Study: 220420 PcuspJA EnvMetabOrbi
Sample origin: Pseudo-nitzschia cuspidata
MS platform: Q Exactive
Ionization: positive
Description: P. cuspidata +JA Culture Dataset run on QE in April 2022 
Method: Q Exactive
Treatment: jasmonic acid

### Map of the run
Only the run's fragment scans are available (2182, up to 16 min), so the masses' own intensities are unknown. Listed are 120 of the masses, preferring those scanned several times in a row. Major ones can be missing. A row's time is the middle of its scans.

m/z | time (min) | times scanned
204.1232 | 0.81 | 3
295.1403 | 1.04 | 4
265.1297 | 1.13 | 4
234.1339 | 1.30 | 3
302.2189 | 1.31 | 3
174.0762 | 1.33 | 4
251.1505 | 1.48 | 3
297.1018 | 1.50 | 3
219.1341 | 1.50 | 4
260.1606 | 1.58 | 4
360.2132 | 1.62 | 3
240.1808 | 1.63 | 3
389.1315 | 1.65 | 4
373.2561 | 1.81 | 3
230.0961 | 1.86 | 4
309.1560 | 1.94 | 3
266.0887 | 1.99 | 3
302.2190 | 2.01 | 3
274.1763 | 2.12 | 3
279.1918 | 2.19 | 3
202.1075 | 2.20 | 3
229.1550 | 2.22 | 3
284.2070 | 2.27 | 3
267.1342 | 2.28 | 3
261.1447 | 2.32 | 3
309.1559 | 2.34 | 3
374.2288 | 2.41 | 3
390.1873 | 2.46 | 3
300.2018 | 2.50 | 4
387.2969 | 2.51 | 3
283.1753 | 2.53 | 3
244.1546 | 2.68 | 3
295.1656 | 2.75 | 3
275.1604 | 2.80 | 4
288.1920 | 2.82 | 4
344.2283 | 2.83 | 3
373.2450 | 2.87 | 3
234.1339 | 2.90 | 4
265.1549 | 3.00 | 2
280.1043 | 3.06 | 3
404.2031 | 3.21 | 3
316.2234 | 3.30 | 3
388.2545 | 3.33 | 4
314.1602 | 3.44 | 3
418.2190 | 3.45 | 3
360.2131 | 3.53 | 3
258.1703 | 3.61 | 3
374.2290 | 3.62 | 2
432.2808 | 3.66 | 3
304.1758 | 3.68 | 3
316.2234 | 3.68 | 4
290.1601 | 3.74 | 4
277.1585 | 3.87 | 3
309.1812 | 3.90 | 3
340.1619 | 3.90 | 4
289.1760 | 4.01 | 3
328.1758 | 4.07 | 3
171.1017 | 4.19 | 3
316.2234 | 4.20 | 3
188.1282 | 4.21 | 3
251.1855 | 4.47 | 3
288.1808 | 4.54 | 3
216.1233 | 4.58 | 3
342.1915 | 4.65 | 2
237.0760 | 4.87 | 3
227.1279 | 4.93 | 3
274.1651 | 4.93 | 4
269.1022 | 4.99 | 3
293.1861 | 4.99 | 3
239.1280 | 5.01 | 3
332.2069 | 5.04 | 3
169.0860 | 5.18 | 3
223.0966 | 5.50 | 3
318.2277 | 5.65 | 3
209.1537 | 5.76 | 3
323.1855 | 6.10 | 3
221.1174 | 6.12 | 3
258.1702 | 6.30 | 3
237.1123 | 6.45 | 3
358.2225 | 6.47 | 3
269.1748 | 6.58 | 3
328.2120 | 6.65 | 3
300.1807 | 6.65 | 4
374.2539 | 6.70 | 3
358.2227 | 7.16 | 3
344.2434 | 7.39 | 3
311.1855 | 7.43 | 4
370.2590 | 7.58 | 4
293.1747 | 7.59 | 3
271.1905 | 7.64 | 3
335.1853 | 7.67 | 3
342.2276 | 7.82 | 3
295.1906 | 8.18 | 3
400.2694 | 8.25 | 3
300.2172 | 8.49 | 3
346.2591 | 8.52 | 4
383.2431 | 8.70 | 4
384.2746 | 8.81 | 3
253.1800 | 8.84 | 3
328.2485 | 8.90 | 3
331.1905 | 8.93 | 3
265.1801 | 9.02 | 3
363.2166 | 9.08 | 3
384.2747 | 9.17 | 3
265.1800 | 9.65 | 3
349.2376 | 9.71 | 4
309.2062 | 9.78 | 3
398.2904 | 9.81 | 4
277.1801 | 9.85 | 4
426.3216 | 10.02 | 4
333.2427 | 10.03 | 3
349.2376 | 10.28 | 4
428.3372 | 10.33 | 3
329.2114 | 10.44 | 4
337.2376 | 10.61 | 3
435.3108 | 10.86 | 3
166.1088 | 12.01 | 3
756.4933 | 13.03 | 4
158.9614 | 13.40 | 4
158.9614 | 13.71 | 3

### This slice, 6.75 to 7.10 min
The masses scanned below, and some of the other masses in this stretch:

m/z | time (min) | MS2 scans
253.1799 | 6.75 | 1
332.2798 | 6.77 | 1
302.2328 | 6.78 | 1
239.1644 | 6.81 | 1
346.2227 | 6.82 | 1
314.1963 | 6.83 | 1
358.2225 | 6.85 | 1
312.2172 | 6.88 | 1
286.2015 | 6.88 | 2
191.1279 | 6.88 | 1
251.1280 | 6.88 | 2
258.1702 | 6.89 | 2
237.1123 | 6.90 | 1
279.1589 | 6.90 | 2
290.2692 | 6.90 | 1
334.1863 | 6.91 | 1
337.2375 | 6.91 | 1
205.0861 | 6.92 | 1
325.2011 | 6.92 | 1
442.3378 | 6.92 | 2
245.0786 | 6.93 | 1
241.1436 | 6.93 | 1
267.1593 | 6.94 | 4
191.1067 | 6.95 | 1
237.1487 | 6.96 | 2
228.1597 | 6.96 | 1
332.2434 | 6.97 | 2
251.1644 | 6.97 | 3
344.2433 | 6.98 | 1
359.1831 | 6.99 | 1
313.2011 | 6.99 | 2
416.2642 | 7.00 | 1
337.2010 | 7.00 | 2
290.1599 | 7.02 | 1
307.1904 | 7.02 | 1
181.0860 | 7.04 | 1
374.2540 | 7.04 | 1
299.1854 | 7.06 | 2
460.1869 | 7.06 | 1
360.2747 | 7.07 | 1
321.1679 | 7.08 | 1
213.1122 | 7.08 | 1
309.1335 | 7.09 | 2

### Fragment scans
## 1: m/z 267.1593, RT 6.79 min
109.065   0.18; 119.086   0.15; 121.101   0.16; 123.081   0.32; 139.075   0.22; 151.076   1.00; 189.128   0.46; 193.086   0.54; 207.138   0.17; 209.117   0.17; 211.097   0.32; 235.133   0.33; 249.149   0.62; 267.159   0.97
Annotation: Composition C15H23O4+; not identified further.
Annotated peaks: 109.065 C7H9O+; 119.086 C9H11+; 139.075 C8H11O2+; 151.076 C9H11O2+; 189.128 C13H17O+ (loss of C2H6O3); 193.086 C11H13O3+ (loss of C4H10O); 207.138 C13H19O2+ (loss of C2H4O2); 209.117 C12H17O3+ (loss of C3H6O); 211.097 C11H15O4+ (loss of C4H8); 235.133 C14H19O3+ (loss of CH4O); 249.149 C15H21O3+ (loss of H2O); 267.159 C15H23O4+ (precursor)

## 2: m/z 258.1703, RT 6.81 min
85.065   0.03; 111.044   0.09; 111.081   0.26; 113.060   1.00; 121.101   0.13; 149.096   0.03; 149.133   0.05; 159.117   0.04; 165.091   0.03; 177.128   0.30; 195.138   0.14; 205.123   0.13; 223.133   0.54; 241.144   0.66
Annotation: Composition C13H24NO4+; not identified further.
Annotated peaks: 111.044 C6H7O2+; 111.081 C7H11O+; 113.060 C6H9O2+; 149.133 C11H17+; 159.117 C12H15+; 177.128 C12H17O+; 195.138 C12H19O2+ (loss of CH5NO2); 205.123 C13H17O2+ (loss of 2 H2O + NH3); 223.133 C13H19O3+ (loss of H2O + NH3); 241.144 C13H21O4+ (loss of NH3)

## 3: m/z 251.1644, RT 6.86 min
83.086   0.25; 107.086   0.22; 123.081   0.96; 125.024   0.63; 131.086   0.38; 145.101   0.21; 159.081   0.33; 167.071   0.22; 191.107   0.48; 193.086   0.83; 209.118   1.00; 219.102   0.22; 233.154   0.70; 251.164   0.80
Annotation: Composition C15H23O3+; not identified further.
Annotated peaks: 83.086 C6H11+; 107.086 C8H11+; 125.024 C6H5O3+; 131.086 C10H11+; 145.101 C11H13+; 167.071 C9H11O3+ (loss of C6H12); 191.107 C12H15O2+ (loss of C3H8O); 193.086 C11H13O3+ (loss of C4H10); 209.118 C12H17O3+ (loss of C3H6); 233.154 C15H21O2+ (loss of H2O); 251.164 C15H23O3+ (precursor)

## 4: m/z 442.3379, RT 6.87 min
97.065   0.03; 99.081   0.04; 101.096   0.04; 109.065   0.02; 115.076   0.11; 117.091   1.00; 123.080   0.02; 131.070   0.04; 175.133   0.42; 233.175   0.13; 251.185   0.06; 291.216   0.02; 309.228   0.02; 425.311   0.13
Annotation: Likely PPG (7), CC(O)COC(C)COC(C)COC(C)COC(C)COC(C)COC(C)CO (C21H44O8, [M+NH4]+). Class: Organooxygen compounds.
Chance of each structure for C21H44O8 [M+NH4]+: PPG (7), CC(O)COC(C)COC(C)COC(C)COC(C)COC(C)COC(C)CO, p=0.75; CC(O)COCC(C)OCC(C)OCC(C)OCC(C)OCC(C)OCC(C)O, p=0.04; other, p=0.21
Annotated peaks: 115.076 C6H11O2+; 117.091 C6H13O2+; 175.133 C9H19O3+; 233.175 C12H25O4+; 251.185 C12H27O5+; 425.311 C21H45O8+ (loss of NH3)

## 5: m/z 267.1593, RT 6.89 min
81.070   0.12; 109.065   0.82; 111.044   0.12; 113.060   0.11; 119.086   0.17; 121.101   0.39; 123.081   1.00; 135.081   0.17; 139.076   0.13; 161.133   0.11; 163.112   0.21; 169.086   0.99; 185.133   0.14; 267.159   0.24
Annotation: Composition C15H23O4+; not identified further.
Annotated peaks: 81.070 C6H9+; 109.065 C7H9O+; 111.044 C6H7O2+; 113.060 C6H9O2+; 119.086 C9H11+; 135.081 C9H11O+; 139.076 C8H11O2+; 161.133 C12H17+; 163.112 C11H15O+; 169.086 C9H13O3+ (loss of C6H10O); 185.133 C14H17+; 267.159 C15H23O4+ (precursor)

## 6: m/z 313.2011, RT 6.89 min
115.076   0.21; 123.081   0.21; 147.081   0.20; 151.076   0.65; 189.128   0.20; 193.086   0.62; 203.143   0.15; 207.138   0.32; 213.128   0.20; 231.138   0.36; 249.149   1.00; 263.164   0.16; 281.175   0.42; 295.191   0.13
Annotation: Likely formula C17H28O5 ([M+H]+, ion C17H29O5+).
Chance of each structure for C17H28O5 [M+H]+: Arteether, CCOC1OC2OC3(C)CCC4C(C)CCC(C1C)C24OO3, p=0.11; methyl 9-(2-methoxy-3,4-dimethyl-5-oxofuran-2-yl)nonanoate, COC(=O)CCCCCCCCC1(OC)OC(=O)C(C)=C1C, p=0.10; other, p=0.79
Annotated peaks: 115.076 C6H11O2+; 147.081 C10H11O+; 151.076 C9H11O2+; 203.143 C14H19O+; 207.138 C13H19O2+; 213.128 C15H17O+; 231.138 C15H19O2+; 249.149 C15H21O3+; 263.164 C16H23O3+; 281.175 C16H25O4+ (loss of CH4O); 295.191 C17H27O4+ (loss of H2O)

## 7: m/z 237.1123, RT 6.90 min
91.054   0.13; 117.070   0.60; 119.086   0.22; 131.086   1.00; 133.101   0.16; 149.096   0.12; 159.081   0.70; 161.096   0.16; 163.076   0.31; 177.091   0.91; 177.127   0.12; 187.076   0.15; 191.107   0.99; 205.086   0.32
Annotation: Composition C13H17O4+; not identified further.
Annotated peaks: 91.054 C7H7+; 117.070 C9H9+; 119.086 C9H11+; 131.086 C10H11+; 149.096 C10H13O+ (loss of C3H4O3); 159.081 C11H11O+ (loss of C2H6O3); 161.096 C11H13O+ (loss of C2H4O3); 163.076 C10H11O2+ (loss of C3H6O2); 177.091 C11H13O2+ (loss of C2H4O2); 187.076 C12H11O2+; 191.107 C12H15O2+ (loss of CH2O2); 205.086 C12H13O3+ (loss of CH4O)

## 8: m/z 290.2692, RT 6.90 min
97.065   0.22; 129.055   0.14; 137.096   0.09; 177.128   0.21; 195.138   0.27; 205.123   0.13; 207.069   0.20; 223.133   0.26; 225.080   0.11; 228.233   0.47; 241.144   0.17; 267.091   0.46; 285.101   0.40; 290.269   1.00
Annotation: Best ion formula, uncertain: C16H36NO3+. Some main peaks are unassigned, so the spectrum may be mixed.

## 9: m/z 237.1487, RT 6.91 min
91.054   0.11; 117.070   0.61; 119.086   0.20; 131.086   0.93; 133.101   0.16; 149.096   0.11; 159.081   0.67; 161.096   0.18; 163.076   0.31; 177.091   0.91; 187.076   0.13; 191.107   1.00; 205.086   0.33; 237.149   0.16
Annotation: Composition C14H21O3+; not identified further.
Annotated peaks: 91.054 C7H7+; 117.070 C9H9+; 119.086 C9H11+; 131.086 C10H11+; 149.096 C10H13O+ (loss of C4H8O2); 159.081 C11H11O+; 161.096 C11H13O+ (loss of C3H8O2); 163.076 C10H11O2+ (loss of C4H10O); 177.091 C11H13O2+ (loss of C3H8O); 191.107 C12H15O2+ (loss of C2H6O); 237.149 C14H21O3+ (precursor)

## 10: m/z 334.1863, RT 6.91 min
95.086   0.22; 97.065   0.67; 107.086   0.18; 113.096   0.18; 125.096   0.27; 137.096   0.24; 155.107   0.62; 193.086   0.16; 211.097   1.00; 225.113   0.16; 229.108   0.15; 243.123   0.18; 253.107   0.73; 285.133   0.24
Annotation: Ranked ion formulas (unconfirmed): C15H28NO7+ 0.65. If right, neutral C15H24O7, [M+NH4]+. If C15H28NO7+: assigned product ions: 285.133 C14H21O6+, 253.107 C13H17O5+, 243.123 C12H19O5+, 229.108 C11H17O5+, 225.113 C12H17O4+, 155.107 C9H15O2+, 125.096 C8H13O+, 113.096 C7H13O+, 107.086 C8H11+, 97.065 C6H9O+, 95.086 C7H11+. Losses from the precursor: C3H9NO2 to 243.123.

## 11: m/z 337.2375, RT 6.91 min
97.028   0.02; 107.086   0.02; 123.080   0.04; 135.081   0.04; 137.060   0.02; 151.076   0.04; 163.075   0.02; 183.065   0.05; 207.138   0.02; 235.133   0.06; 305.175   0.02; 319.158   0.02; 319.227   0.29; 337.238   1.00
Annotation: Composition C20H33O4+; not identified further.
Annotated peaks: 97.028 C5H5O2+; 107.086 C8H11+; 135.081 C9H11O+; 137.060 C8H9O2+; 151.076 C9H11O2+; 163.075 C10H11O2+; 183.065 C9H11O4+; 207.138 C13H19O2+; 235.133 C14H19O3+; 319.227 C20H31O3+ (loss of H2O); 337.238 C20H33O4+ (precursor)

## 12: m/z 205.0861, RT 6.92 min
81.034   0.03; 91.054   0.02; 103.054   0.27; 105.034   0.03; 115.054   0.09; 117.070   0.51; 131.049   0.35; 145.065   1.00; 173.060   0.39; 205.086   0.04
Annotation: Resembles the [M+H-H2O]+ spectrum of Sinapyl alcohol (COc1cc(C=CCO)cc(OC)c1O, m/z 193.0859); the precursor differs by +C. 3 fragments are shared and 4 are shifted. That gives C12H13O3+. The scaffold is a hypothesis.
Annotated peaks: 91.054 C7H7+; 103.054 C8H7+; 115.054 C9H7+ (loss of C3H6O3); 117.070 C9H9+ (loss of C3H4O3); 131.049 C9H7O+ (loss of C3H6O2); 145.065 C10H9O+ (loss of C2H4O2); 173.060 C11H9O2+ (loss of CH4O); 205.086 C12H13O3+ (precursor)

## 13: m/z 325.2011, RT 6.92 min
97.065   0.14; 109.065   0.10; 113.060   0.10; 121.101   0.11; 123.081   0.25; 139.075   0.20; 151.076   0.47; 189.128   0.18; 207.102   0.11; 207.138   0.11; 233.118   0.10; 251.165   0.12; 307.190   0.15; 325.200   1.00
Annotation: Composition C18H29O5+; not identified further.
Annotated peaks: 97.065 C6H9O+; 109.065 C7H9O+; 113.060 C6H9O2+; 139.075 C8H11O2+; 151.076 C9H11O2+; 189.128 C13H17O+; 207.102 C12H15O3+; 207.138 C13H19O2+; 251.165 C15H23O3+ (loss of C3H6O2); 307.190 C18H27O4+ (loss of H2O); 325.200 C18H29O5+ (precursor)

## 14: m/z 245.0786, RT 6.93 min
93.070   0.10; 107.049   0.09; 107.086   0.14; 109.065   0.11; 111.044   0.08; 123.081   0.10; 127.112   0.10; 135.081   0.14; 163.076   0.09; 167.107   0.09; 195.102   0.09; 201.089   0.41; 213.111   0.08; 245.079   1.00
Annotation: Best ion formula, uncertain: C12H14NaO4+.
Annotated peaks: 93.070 C7H9+; 107.049 C7H7O+; 107.086 C8H11+; 109.065 C7H9O+; 111.044 C6H7O2+; 135.081 C9H11O+; 163.076 C10H11O2+ (loss of C2H3NaO2); 201.089 C11H14NaO2+ (loss of CO2); 245.079 C12H14NaO4+ (precursor)

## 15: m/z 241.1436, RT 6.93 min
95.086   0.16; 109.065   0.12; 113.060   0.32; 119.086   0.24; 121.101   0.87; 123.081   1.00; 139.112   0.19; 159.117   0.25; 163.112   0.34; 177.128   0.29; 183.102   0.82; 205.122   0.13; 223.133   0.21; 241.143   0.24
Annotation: Composition C13H21O4+; not identified further.
Annotated peaks: 95.086 C7H11+; 109.065 C7H9O+; 113.060 C6H9O2+; 119.086 C9H11+; 139.112 C9H15O+; 159.117 C12H15+; 163.112 C11H15O+ (loss of C2H6O3); 177.128 C12H17O+ (loss of CH2O2 + H2O); 183.102 C10H15O3+ (loss of C3H6O); 205.122 C13H17O2+ (loss of 2 H2O); 223.133 C13H19O3+ (loss of H2O); 241.143 C13H21O4+ (precursor)

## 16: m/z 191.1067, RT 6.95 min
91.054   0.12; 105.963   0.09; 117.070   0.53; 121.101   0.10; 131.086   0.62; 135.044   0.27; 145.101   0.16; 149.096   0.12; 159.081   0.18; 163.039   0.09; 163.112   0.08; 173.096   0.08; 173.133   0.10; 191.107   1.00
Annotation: Composition C12H15O2+; not identified further. A better scan would help confirm this.
Annotated peaks: 91.054 C7H7+; 117.070 C9H9+ (loss of C3H6O2); 131.086 C10H11+ (loss of C2H4O2); 135.044 C8H7O2+ (loss of C4H8); 145.101 C11H13+ (loss of CH2O2); 149.096 C10H13O+ (loss of C2H2O); 159.081 C11H11O+ (loss of CH4O); 163.112 C11H15O+ (loss of CO); 173.096 C12H13O+ (loss of H2O); 191.107 C12H15O2+ (precursor)

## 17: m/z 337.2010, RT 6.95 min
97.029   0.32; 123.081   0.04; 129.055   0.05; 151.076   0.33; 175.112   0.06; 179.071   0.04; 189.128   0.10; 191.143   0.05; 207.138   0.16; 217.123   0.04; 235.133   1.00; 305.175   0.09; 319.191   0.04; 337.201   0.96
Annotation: Likely formula C19H28O5 ([M+H]+, ion C19H29O5+).
Annotated peaks: 97.029 C5H5O2+; 129.055 C6H9O3+; 151.076 C9H11O2+; 175.112 C12H15O+; 189.128 C13H17O+; 191.143 C13H19O+; 207.138 C13H19O2+; 217.123 C14H17O2+; 235.133 C14H19O3+; 305.175 C18H25O4+ (loss of CH4O); 337.201 C19H29O5+ (precursor)

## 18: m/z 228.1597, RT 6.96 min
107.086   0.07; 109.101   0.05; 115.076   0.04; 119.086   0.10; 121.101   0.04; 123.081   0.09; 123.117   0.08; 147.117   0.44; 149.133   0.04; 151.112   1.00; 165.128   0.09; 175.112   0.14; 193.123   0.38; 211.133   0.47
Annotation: Composition C12H22NO3+; not identified further.
Annotated peaks: 107.086 C8H11+; 109.101 C8H13+; 115.076 C6H11O2+; 119.086 C9H11+; 123.117 C9H15+; 147.117 C11H15+; 149.133 C11H17+ (loss of CH5NO3); 151.112 C10H15O+ (loss of C2H7NO2); 165.128 C11H17O+ (loss of CH5NO2); 175.112 C12H15O+ (loss of 2 H2O + NH3); 193.123 C12H17O2+ (loss of H2O + NH3); 211.133 C12H19O3+ (loss of NH3)

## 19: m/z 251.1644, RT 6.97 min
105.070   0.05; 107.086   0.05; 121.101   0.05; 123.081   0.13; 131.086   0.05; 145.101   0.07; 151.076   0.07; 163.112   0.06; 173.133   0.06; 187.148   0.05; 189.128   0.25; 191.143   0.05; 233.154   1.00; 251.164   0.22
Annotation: Composition C15H23O3+; not identified further.
Annotated peaks: 105.070 C8H9+; 107.086 C8H11+; 131.086 C10H11+; 145.101 C11H13+; 151.076 C9H11O2+; 163.112 C11H15O+ (loss of C4H8O2); 173.133 C13H17+ (loss of C2H6O3); 187.148 C14H19+ (loss of CH2O2 + H2O); 189.128 C13H17O+ (loss of C2H6O2); 191.143 C13H19O+ (loss of C2H4O2); 233.154 C15H21O2+ (loss of H2O); 251.164 C15H23O3+ (precursor)

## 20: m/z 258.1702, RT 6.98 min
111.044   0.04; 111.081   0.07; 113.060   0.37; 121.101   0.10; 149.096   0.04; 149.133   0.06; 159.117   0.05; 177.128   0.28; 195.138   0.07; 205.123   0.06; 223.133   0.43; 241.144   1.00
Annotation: Composition C13H24NO4+; not identified further.
Annotated peaks: 111.044 C6H7O2+; 111.081 C7H11O+; 113.060 C6H9O2+; 149.133 C11H17+; 159.117 C12H15+; 177.128 C12H17O+; 195.138 C12H19O2+ (loss of CH5NO2); 205.123 C13H17O2+ (loss of 2 H2O + NH3); 223.133 C13H19O3+ (loss of H2O + NH3); 241.144 C13H21O4+ (loss of NH3)

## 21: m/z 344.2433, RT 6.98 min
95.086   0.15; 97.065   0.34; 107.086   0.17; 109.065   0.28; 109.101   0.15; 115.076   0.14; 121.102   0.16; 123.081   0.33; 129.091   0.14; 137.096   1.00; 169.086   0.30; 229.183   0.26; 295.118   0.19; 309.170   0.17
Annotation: Composition C18H34NO5+; not identified further.
Annotated peaks: 95.086 C7H11+; 97.065 C6H9O+; 107.086 C8H11+; 109.065 C7H9O+; 109.101 C8H13+; 115.076 C6H11O2+; 129.091 C7H13O2+; 169.086 C9H13O3+; 229.183 C16H23N+•

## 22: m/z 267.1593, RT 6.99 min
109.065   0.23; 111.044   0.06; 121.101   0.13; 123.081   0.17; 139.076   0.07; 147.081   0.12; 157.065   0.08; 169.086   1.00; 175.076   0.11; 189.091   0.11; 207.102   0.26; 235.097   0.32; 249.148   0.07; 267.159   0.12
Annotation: Composition C15H23O4+; not identified further.
Annotated peaks: 109.065 C7H9O+; 111.044 C6H7O2+; 139.076 C8H11O2+; 147.081 C10H11O+; 169.086 C9H13O3+ (loss of C6H10O); 189.091 C12H13O2+; 207.102 C12H15O3+ (loss of C3H8O); 249.148 C15H21O3+ (loss of H2O); 267.159 C15H23O4+ (precursor)

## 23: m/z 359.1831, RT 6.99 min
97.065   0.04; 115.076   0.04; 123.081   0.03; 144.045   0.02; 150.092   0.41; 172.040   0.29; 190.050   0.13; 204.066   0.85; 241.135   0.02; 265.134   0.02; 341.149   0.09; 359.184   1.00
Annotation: Composition C19H28NaO5+; not identified further. This ion alone may not settle the call. Some main peaks are unassigned, so the spectrum may be mixed.

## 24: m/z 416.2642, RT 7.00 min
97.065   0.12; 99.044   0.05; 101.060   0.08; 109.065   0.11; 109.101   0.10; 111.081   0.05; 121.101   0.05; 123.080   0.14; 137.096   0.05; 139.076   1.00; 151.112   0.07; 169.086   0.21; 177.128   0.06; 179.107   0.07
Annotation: Likely formula C21H34O7 ([M+NH4]+, ion C21H38NO7+).
Annotated peaks: 97.065 C6H9O+; 99.044 C5H7O2+; 101.060 C5H9O2+; 109.065 C7H9O+; 109.101 C8H13+; 111.081 C7H11O+; 139.076 C8H11O2+; 151.112 C10H15O+; 169.086 C9H13O3+; 177.128 C12H17O+; 179.107 C11H15O2+

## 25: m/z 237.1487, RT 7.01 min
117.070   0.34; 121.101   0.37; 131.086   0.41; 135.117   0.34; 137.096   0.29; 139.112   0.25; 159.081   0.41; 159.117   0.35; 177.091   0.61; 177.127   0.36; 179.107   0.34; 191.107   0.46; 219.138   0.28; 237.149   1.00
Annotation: Composition C14H21O3+; not identified further.
Annotated peaks: 117.070 C9H9+; 131.086 C10H11+; 135.117 C10H15+; 139.112 C9H15O+ (loss of C5H6O2); 159.081 C11H11O+; 159.117 C12H15+ (loss of C2H6O3); 177.091 C11H13O2+ (loss of C3H8O); 177.127 C12H17O+ (loss of C2H4O2); 179.107 C11H15O2+ (loss of C3H6O); 191.107 C12H15O2+ (loss of C2H6O); 219.138 C14H19O2+ (loss of H2O); 237.149 C14H21O3+ (precursor)

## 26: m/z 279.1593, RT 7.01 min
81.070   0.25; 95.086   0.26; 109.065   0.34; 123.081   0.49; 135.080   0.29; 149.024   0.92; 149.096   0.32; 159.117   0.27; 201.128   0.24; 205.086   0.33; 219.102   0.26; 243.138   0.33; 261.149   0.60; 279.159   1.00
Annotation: Composition C16H23O4+; not identified further.
Annotated peaks: 81.070 C6H9+; 95.086 C7H11+; 109.065 C7H9O+; 135.080 C9H11O+; 149.024 C8H5O3+; 149.096 C10H13O+; 159.117 C12H15+; 201.128 C14H17O+ (loss of C2H6O3); 205.086 C12H13O3+ (loss of C4H10O); 219.102 C13H15O3+ (loss of C3H8O); 243.138 C16H19O2+ (loss of 2 H2O); 261.149 C16H21O3+ (loss of H2O); 279.159 C16H23O4+ (precursor)

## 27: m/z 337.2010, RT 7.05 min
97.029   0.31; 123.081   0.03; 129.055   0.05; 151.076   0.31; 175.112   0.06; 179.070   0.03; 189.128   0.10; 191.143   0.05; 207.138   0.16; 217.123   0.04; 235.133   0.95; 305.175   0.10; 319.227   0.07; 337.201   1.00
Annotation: Composition C19H29O5+; not identified further.
Annotated peaks: 97.029 C5H5O2+; 129.055 C6H9O3+; 151.076 C9H11O2+; 175.112 C12H15O+; 189.128 C13H17O+; 191.143 C13H19O+; 207.138 C13H19O2+; 235.133 C14H19O3+; 305.175 C18H25O4+ (loss of CH4O); 337.201 C19H29O5+ (precursor)

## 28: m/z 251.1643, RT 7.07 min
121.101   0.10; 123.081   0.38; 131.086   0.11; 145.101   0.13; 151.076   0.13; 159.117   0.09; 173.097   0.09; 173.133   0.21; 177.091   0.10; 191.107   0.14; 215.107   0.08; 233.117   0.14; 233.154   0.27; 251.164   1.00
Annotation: Composition C15H23O3+; not identified further.
Annotated peaks: 131.086 C10H11+; 145.101 C11H13+; 151.076 C9H11O2+; 159.117 C12H15+ (loss of C3H8O3); 173.097 C12H13O+; 173.133 C13H17+ (loss of C2H6O3); 177.091 C11H13O2+ (loss of C4H10O); 191.107 C12H15O2+ (loss of C3H8O); 233.154 C15H21O2+ (loss of H2O); 251.164 C15H23O3+ (precursor)

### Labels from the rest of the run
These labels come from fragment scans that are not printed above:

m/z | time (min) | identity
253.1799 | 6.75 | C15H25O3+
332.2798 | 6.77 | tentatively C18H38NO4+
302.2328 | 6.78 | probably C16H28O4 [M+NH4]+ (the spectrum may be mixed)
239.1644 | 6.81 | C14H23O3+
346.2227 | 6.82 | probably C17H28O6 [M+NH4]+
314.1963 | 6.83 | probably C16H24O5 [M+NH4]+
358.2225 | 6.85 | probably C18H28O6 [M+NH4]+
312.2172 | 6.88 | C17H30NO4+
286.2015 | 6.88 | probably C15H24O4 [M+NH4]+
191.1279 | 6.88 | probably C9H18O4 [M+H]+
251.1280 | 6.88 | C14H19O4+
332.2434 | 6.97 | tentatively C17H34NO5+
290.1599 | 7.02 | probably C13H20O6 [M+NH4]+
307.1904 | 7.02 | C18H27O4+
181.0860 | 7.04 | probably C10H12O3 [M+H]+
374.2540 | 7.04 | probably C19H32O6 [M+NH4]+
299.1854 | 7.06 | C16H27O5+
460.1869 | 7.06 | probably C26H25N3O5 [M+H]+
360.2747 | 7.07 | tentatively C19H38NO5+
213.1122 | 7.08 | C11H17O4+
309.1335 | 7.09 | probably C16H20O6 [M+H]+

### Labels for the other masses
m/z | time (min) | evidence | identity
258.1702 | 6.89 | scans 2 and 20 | C13H24NO4+
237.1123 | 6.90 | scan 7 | C13H17O4+
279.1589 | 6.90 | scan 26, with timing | probably [M+H-H2O]+ of the molecule that gives 314.1963 (C16H24O5)
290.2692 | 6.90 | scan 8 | tentatively C16H36NO3+ (the spectrum may be mixed)
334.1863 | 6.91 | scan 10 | unknown
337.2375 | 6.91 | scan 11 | C20H33O4+
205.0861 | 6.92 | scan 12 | C12H13O3+
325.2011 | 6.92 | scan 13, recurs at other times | C18H29O5+ (perhaps background, or a peak's tail)
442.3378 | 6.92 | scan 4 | likely PPG (7), C21H44O8 [M+NH4]+, usually a lab contaminant
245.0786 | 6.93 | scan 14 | tentatively C12H14NaO4+
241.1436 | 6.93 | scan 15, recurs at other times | C13H21O4+ (perhaps background, or a peak's tail)
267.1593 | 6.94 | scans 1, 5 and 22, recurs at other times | C15H23O4+ (perhaps background, or a peak's tail)
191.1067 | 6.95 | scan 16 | probably C12H15O2+
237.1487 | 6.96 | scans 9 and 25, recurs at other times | C14H21O3+ (perhaps background, or a peak's tail)
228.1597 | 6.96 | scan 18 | C12H22NO3+
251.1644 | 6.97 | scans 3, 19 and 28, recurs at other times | C15H23O3+ (perhaps background, or a peak's tail)
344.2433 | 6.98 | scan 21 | C18H34NO5+
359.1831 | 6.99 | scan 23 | probably C19H28NaO5+ (the spectrum may be mixed)
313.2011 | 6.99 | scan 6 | probably C17H28O5 [M+H]+
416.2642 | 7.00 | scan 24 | probably C21H34O7 [M+NH4]+
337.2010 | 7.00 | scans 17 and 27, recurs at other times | probably C19H28O5 [M+H]+ (perhaps background, or a peak's tail)
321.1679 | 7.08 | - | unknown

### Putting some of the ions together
- At 6.83 min, 2 masses probably come from one molecule, C16H24O5: 314.1963 [M+NH4]+ and 279.1589 [M+H-H2O]+.